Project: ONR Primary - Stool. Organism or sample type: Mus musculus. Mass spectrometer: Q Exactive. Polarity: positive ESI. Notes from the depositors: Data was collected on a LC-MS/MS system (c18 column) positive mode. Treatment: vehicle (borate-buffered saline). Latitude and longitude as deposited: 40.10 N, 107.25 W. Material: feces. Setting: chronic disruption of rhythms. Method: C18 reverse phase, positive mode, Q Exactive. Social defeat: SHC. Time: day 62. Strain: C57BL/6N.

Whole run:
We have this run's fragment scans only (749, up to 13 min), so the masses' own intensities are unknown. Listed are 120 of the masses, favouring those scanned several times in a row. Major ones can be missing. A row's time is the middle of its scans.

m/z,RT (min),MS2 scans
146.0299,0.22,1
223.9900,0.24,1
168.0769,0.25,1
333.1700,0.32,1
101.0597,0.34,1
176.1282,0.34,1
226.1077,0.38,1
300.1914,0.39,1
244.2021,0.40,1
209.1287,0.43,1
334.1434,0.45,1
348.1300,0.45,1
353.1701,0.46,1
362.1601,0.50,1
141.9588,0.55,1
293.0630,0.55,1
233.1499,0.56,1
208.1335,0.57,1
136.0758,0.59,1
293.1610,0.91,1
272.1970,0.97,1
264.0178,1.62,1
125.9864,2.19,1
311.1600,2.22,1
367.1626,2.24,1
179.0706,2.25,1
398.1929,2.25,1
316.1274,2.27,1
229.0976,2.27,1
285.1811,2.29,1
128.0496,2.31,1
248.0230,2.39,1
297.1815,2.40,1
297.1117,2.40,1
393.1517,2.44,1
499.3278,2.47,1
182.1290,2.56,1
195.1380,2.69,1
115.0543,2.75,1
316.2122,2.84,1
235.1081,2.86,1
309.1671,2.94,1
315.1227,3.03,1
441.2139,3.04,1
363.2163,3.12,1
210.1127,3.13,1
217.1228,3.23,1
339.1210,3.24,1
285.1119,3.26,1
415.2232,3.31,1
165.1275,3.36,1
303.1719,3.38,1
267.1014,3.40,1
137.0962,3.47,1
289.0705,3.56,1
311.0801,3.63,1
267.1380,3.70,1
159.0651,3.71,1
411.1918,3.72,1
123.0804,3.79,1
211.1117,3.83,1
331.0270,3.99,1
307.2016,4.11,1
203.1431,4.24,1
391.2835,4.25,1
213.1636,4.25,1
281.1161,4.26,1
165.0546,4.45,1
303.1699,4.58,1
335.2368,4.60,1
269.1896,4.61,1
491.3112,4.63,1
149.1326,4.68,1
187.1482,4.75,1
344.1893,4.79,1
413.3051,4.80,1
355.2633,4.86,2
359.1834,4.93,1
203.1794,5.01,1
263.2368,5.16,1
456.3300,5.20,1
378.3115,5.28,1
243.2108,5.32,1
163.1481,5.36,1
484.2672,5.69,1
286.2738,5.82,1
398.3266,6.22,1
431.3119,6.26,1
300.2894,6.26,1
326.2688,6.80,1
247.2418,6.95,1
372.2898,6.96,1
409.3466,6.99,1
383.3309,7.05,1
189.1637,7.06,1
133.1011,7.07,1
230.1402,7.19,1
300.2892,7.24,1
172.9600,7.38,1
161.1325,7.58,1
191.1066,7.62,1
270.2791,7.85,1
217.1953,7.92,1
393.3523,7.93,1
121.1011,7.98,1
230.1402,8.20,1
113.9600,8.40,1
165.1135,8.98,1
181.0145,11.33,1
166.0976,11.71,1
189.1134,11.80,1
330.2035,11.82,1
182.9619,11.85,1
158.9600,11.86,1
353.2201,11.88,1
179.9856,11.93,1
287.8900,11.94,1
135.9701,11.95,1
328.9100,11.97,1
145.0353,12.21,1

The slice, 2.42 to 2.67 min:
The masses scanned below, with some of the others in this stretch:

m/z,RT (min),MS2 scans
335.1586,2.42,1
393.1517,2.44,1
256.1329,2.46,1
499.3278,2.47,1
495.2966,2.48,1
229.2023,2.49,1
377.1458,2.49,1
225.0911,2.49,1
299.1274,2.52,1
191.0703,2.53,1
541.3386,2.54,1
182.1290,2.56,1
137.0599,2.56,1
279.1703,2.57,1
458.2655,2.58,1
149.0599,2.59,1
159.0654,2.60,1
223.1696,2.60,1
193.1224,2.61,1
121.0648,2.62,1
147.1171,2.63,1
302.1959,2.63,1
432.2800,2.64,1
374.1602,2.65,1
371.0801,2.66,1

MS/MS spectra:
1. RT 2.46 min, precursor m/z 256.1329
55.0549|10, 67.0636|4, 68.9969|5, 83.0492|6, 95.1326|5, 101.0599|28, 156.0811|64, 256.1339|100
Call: C16H18NO2+; most likely C16H18NO2 as [M]+. No structure assigned. Likely class: Pyridines and derivatives.
Assigned peaks:
55.0549 C4H7+
68.9969 C3HO2+
83.0492 C5H7O+
101.0599 C5H9O2+
156.0811 C11H10N+
256.1339 C16H18NO2+ (precursor)
Ranked candidates for C16H18NO2 [M]+:
O=C(O)CCCC[n+]1ccc(-c2ccccc2)cc1 (in silico), p=0.18
O=C(O)CCCC[n+]1cccc(-c2ccccc2)c1 (in silico), p=0.03
other, p=0.79

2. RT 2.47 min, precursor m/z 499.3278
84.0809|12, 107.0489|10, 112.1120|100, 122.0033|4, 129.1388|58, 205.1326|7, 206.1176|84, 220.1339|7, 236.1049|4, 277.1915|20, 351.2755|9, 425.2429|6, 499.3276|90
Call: Tentatively O=C(CCc1ccccc1O)NCCCNCCCCNCCCNC(=O)CCc1ccccc1O or a related isomer (C28H42N4O4, [M+H]+). Likely class: Phenols.
Assigned peaks:
84.0809 C5H10N+
107.0489 C7H7O+
112.1120 C7H14N+
129.1388 C7H17N2+
206.1176 C12H16NO2+
220.1339 C13H18NO2+
277.1915 C16H25N2O2+
351.2755 C19H35N4O2+
425.2429 C25H33N2O4+
499.3276 C28H43N4O4+ (precursor)
Ranked candidates for C28H42N4O4 [M+H]+:
O=C(CCc1ccccc1O)NCCCNCCCCNCCCNC(=O)CCc1ccccc1O, p=0.17
NCCCNCCCCN(CCCNC(=O)CCc1ccc(O)cc1)C(=O)CCc1ccc(O)cc1 (in silico), p=0.07
O=C(CCc1ccc(O)cc1)NCCCNCCCCNCCCNC(=O)CCc1ccc(O)cc1, p=0.04
other, p=0.72

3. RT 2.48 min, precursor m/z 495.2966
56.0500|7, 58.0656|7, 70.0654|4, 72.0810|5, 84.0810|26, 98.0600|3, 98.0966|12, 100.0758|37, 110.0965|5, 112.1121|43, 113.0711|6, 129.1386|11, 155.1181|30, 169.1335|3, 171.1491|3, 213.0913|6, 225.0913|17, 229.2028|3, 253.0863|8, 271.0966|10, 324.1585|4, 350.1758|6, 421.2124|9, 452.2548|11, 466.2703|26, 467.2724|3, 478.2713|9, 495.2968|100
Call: C28H39N4O4+; most likely C28H38N4O4 as [M+H]+. No structure assigned. Likely class: Macrolactams.
Assigned peaks:
56.0500 C3H6N+
58.0656 C3H8N+
70.0654 C4H8N+
72.0810 C4H10N+
84.0810 C5H10N+
98.0600 C5H8NO+
98.0966 C6H12N+
100.0758 C5H10NO+
110.0965 C7H12N+
112.1121 C7H14N+
113.0711 C5H9N2O+
129.1386 C7H17N2+
155.1181 C8H15N2O+
169.1335 C9H17N2O+
171.1491 C9H19N2O+
213.0913 C14H13O2+
225.0913 C15H13O2+
229.2028 C11H25N4O+
253.0863 C16H13O3+
271.0966 C16H15O4+
350.1758 C22H24NO3+
421.2124 C25H29N2O4+
452.2548 C26H34N3O4+
466.2703 C27H36N3O4+
478.2713 C28H36N3O4+
495.2968 C28H39N4O4+ (precursor)
Ranked candidates for C28H38N4O4 [M+H]+:
O=C1CC2NCCCNCCCCN(CCCN1)C(=O)CCc1ccc(O)c(c1)Oc1ccc2cc1 (in silico), p=0.17
O=C1CC2NCCCNCCCCN(CCCN1)C(=O)C(Cc1ccc(O)cc1)c1cc2ccc1O (in silico), p=0.03
other, p=0.80

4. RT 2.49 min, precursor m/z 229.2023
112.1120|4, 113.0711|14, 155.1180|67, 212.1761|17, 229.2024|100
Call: C11H25N4O+; most likely C11H24N4O as [M+H]+. No structure assigned.
Assigned peaks:
112.1120 C7H14N+
113.0711 C5H9N2O+
155.1180 C8H15N2O+
212.1761 C11H22N3O+
229.2024 C11H25N4O+ (precursor)
Ranked candidates for C11H24N4O [M+H]+:
NCCCNCCCCN1CCCNC1=O (in silico), p=0.15
N-(3-aminopropyl)-N'-(3-isocyanatopropyl)butane-1,4-diamine, NCCCNCCCCNCCCN=C=O, p=0.03
other, p=0.82

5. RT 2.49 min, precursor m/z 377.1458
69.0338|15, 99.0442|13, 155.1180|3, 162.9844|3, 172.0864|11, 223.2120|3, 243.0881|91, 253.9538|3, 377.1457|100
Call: Formula C17H20N4O6, ion [M+H]+. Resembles Riboflavin (c1c(C)c(C)cc2c1nc1c(O)nc(=O)nc-1n2CC(O)C(O)C(O)CO) but not peak for peak; possibly an isomer. Belongs to Organoheterocyclic compounds / Pteridines and derivatives.
Assigned peaks:
69.0338 C4H5O+
99.0442 C5H7O2+
172.0864 C10H10N3+
243.0881 C12H11N4O2+
377.1457 C17H21N4O6+ (precursor)

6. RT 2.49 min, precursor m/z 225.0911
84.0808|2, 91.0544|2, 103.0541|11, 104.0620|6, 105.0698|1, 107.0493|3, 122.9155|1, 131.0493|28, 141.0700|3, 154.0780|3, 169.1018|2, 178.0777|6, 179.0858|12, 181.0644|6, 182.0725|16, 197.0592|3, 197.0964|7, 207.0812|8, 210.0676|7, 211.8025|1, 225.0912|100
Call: Composition C15H13O2+; not identified further.
Assigned peaks:
91.0544 C7H7+
103.0541 C8H7+
104.0620 C8H8+•
105.0698 C8H9+
107.0493 C7H7O+
131.0493 C9H7O+
141.0700 C11H9+
154.0780 C12H10+•
169.1018 C13H13+
178.0777 C14H10+•
179.0858 C14H11+
181.0644 C13H9O+
182.0725 C13H10O+•
197.0592 C13H9O2+
197.0964 C14H13O+
207.0812 C15H11O+
210.0676 C14H10O2+•
225.0912 C15H13O2+ (precursor)

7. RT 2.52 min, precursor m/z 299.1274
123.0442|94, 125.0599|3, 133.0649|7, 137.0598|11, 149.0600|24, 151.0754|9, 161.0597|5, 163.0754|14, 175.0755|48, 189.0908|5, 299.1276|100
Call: Composition C18H19O4+; not identified further.
Assigned peaks:
123.0442 C7H7O2+
133.0649 C9H9O+
137.0598 C8H9O2+
149.0600 C9H9O2+
151.0754 C9H11O2+
161.0597 C10H9O2+
163.0754 C10H11O2+
175.0755 C11H11O2+
189.0908 C12H13O2+
299.1276 C18H19O4+ (precursor)

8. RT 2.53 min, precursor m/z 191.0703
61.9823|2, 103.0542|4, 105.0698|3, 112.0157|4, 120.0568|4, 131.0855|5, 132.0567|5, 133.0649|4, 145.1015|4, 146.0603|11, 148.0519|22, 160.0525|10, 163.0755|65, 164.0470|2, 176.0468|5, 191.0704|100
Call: Composition C11H11O3+; not identified further. Likely class: Cinnamic acids and derivatives.
Assigned peaks:
103.0542 C8H7+
133.0649 C9H9O+
148.0519 C9H8O2+•
160.0525 C10H8O2+•
163.0755 C10H11O2+
191.0704 C11H11O3+ (precursor)

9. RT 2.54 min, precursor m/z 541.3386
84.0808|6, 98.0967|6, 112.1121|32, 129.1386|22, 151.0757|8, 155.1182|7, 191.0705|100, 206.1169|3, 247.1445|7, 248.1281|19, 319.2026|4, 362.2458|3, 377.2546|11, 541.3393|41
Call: C30H45N4O5+; most likely C30H44N4O5 as [M+H]+. No structure assigned.
Assigned peaks:
84.0808 C5H10N+
98.0967 C6H12N+
112.1121 C7H14N+
129.1386 C7H17N2+
151.0757 C9H11O2+
155.1182 C8H15N2O+
191.0705 C11H11O3+
247.1445 C14H19N2O2+
248.1281 C14H18NO3+
377.2546 C20H33N4O3+
541.3393 C30H45N4O5+ (precursor)

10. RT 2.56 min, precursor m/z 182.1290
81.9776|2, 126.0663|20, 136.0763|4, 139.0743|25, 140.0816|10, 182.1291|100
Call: Tentative composition C9H16N3O+.
Assigned peaks:
126.0663 C5H8N3O+
136.0763 C8H10NO+
139.0743 C6H9N3O+•
140.0816 C6H10N3O+
182.1291 C9H16N3O+ (precursor)

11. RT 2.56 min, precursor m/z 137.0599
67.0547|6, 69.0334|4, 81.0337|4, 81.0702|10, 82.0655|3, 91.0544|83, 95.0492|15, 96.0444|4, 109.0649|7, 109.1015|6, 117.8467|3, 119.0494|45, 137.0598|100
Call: [M+H]+ of Phenylacetic acid (C8H8O2); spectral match. c1cccc(CC(=O)O)c1.
Assigned peaks:
81.0702 C6H9+
91.0544 C7H7+ benzyl/tropylium
95.0492 C6H7O+
109.0649 C7H9O+
119.0494 C8H7O+
137.0598 C8H9O2+ (precursor)

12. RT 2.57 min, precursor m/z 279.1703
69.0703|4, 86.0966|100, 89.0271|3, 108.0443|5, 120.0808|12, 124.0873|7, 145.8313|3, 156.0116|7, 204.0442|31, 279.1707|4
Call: C15H23N2O3+; most likely C15H22N2O3 as [M+H]+. No structure assigned. Likely class: Carboxylic acids and derivatives.
Assigned peaks:
86.0966 C5H12N+
108.0443 C6H6NO+
120.0808 C8H10N+
279.1707 C15H23N2O3+ (precursor)
Ranked candidates for C15H22N2O3 [M+H]+:
H-Ile-Phe, CCC(C)C(N)C(=O)NC(Cc1ccccc1)C(=O)O, p=0.16
H-Leu-Phe-OH, CC(C)CC(N)C(=O)NC(Cc1ccccc1)C(=O)O, p=0.12
other, p=0.72

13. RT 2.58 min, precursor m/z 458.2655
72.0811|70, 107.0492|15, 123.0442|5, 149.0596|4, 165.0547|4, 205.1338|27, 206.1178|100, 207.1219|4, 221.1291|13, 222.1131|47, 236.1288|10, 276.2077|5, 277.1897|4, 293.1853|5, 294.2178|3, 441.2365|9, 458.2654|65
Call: C25H36N3O5+; most likely C25H35N3O5 as [M+H]+. No structure assigned.
Assigned peaks:
72.0811 C4H10N+
107.0492 C7H7O+
123.0442 C7H7O2+
205.1338 C12H17N2O+
206.1178 C12H16NO2+
221.1291 C12H17N2O2+
222.1131 C12H16NO3+
236.1288 C13H18NO3+
276.2077 C16H26N3O+
293.1853 C16H25N2O3+
458.2654 C25H36N3O5+ (precursor)
Ranked candidates for C25H35N3O5 [M+H]+:
NCCCCN(CCCNC(=O)CCc1ccc(O)cc1)C(=O)CCc1ccc(O)c(O)c1 (in silico), p=0.10
NCCCCN(CCCNC(=O)CCc1ccc(O)c(O)c1)C(=O)CCc1ccc(O)cc1 (in silico), p=0.06
other, p=0.84

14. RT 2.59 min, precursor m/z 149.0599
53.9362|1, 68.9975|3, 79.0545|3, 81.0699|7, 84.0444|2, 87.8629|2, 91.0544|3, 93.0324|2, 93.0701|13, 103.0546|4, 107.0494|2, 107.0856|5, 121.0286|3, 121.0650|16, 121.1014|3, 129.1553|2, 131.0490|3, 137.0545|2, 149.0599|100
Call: Composition C9H9O2+; not identified further. May be an in-source fragment.
Assigned peaks:
68.9975 C3HO2+
79.0545 C6H7+
91.0544 C7H7+
93.0701 C7H9+
103.0546 C8H7+
107.0494 C7H7O+
121.0286 C7H5O2+
121.0650 C8H9O+
131.0490 C9H7O+
149.0599 C9H9O2+ (precursor)

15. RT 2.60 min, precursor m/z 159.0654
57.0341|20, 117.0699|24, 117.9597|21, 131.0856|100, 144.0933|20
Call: By mass alone: 57.0341 C3H5O+. No confident formula. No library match.

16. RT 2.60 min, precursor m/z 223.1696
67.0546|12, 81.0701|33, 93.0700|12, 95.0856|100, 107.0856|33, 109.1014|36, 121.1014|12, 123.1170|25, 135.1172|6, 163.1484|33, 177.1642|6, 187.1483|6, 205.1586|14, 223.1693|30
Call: Composition C14H23O2+; not identified further.
Assigned peaks:
67.0546 C5H7+
81.0701 C6H9+
93.0700 C7H9+
95.0856 C7H11+
107.0856 C8H11+
109.1014 C8H13+
121.1014 C9H13+
123.1170 C9H15+
135.1172 C10H15+
163.1484 C12H19+
177.1642 C13H21+
187.1483 C14H19+
205.1586 C14H21O+
223.1693 C14H23O2+ (precursor)

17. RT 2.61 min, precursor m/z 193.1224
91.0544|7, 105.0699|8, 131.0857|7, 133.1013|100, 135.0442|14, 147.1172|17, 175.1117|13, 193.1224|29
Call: Composition C12H17O2+; not identified further.
Assigned peaks:
91.0544 C7H7+
105.0699 C8H9+
131.0857 C10H11+
133.1013 C10H13+
135.0442 C8H7O2+
147.1172 C11H15+
175.1117 C12H15O+
193.1224 C12H17O2+ (precursor)

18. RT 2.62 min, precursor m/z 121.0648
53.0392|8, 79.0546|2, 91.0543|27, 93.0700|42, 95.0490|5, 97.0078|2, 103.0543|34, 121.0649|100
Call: Composition C8H9O+; not identified further. Likely class: Benzene and substituted derivatives.
Assigned peaks:
53.0392 C4H5+
79.0546 C6H7+
91.0543 C7H7+
93.0700 C7H9+
95.0490 C6H7O+
103.0543 C8H7+
121.0649 C8H9O+ (precursor)

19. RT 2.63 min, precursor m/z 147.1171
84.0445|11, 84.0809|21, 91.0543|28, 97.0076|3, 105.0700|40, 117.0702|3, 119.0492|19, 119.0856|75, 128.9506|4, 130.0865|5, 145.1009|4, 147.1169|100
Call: Losses from the precursor: C2H4 to 119.0856, C3H6 to 105.0700, C4H8 to 91.0543. By mass alone: 119.0856 C9H11+, 105.0700 C8H9+, 91.0543 C7H7+. No confident formula. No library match.

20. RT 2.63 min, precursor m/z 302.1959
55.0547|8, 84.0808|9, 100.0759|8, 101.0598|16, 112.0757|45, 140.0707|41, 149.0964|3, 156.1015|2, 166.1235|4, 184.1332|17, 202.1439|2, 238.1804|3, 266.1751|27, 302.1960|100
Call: C15H28NO5+; most likely C15H27NO5 as [M+H]+. No structure assigned.
Assigned peaks:
55.0547 C4H7+
84.0808 C5H10N+
100.0759 C5H10NO+
101.0598 C5H9O2+
112.0757 C6H10NO+
140.0707 C7H10NO2+
149.0964 C10H13O+
156.1015 C8H14NO2+
166.1235 C10H16NO+
184.1332 C10H18NO2+
202.1439 C10H20NO3+
238.1804 C14H24NO2+
266.1751 C15H24NO3+
302.1960 C15H28NO5+ (precursor)

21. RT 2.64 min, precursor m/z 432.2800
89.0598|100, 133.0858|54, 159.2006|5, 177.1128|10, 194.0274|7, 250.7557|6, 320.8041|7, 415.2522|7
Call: [M+NH4]+ of C18H38O10, probably Nonaethylene glycol, OCCOCCOCCOCCOCCOCCOCCOCCOCCO. Likely class: Organooxygen compounds.
Assigned peaks:
89.0598 C4H9O2+ from *CCOCCO
133.0858 C6H13O3+ from *CCOCCOCCO
177.1128 C8H17O4+ from *CCOCCOCCOCCO
Ranked candidates for C18H38O10 [M+NH4]+:
Nonaethylene glycol, OCCOCCOCCOCCOCCOCCOCCOCCOCCO, p=0.86
other, p=0.14

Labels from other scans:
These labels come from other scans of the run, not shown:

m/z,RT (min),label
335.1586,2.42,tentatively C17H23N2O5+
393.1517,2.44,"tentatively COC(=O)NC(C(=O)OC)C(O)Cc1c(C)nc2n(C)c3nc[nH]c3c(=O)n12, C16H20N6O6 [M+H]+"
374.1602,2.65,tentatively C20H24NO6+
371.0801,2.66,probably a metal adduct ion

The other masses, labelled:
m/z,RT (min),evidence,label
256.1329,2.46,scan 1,probably C16H18NO2 [M]+
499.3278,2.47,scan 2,"tentatively O=C(CCc1ccccc1O)NCCCNCCCCNCCCNC(=O)CCc1ccccc1O or an isomer, C28H42N4O4 [M+H]+"
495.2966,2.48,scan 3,probably C28H38N4O4 [M+H]+
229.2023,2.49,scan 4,probably C11H24N4O [M+H]+
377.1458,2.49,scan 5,"tentatively Riboflavin or an isomer, C17H20N4O6 [M+H]+"
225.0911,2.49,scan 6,C15H13O2+
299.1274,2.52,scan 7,C18H19O4+
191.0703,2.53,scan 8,C11H11O3+
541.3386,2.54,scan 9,probably C30H44N4O5 [M+H]+
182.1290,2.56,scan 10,tentatively C9H16N3O+
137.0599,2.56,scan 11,"putatively Phenylacetic acid, C8H8O2 [M+H]+"
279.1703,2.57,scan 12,probably C15H22N2O3 [M+H]+
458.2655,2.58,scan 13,probably C25H35N3O5 [M+H]+
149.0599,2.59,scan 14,C9H9O2+
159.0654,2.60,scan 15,unlabelled
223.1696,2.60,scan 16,C14H23O2+
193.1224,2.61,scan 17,C12H17O2+
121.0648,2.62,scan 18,C8H9O+
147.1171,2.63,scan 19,unlabelled
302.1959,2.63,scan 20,probably C15H27NO5 [M+H]+
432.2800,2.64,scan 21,"likely Nonaethylene glycol, C18H38O10 [M+NH4]+, usually a lab contaminant"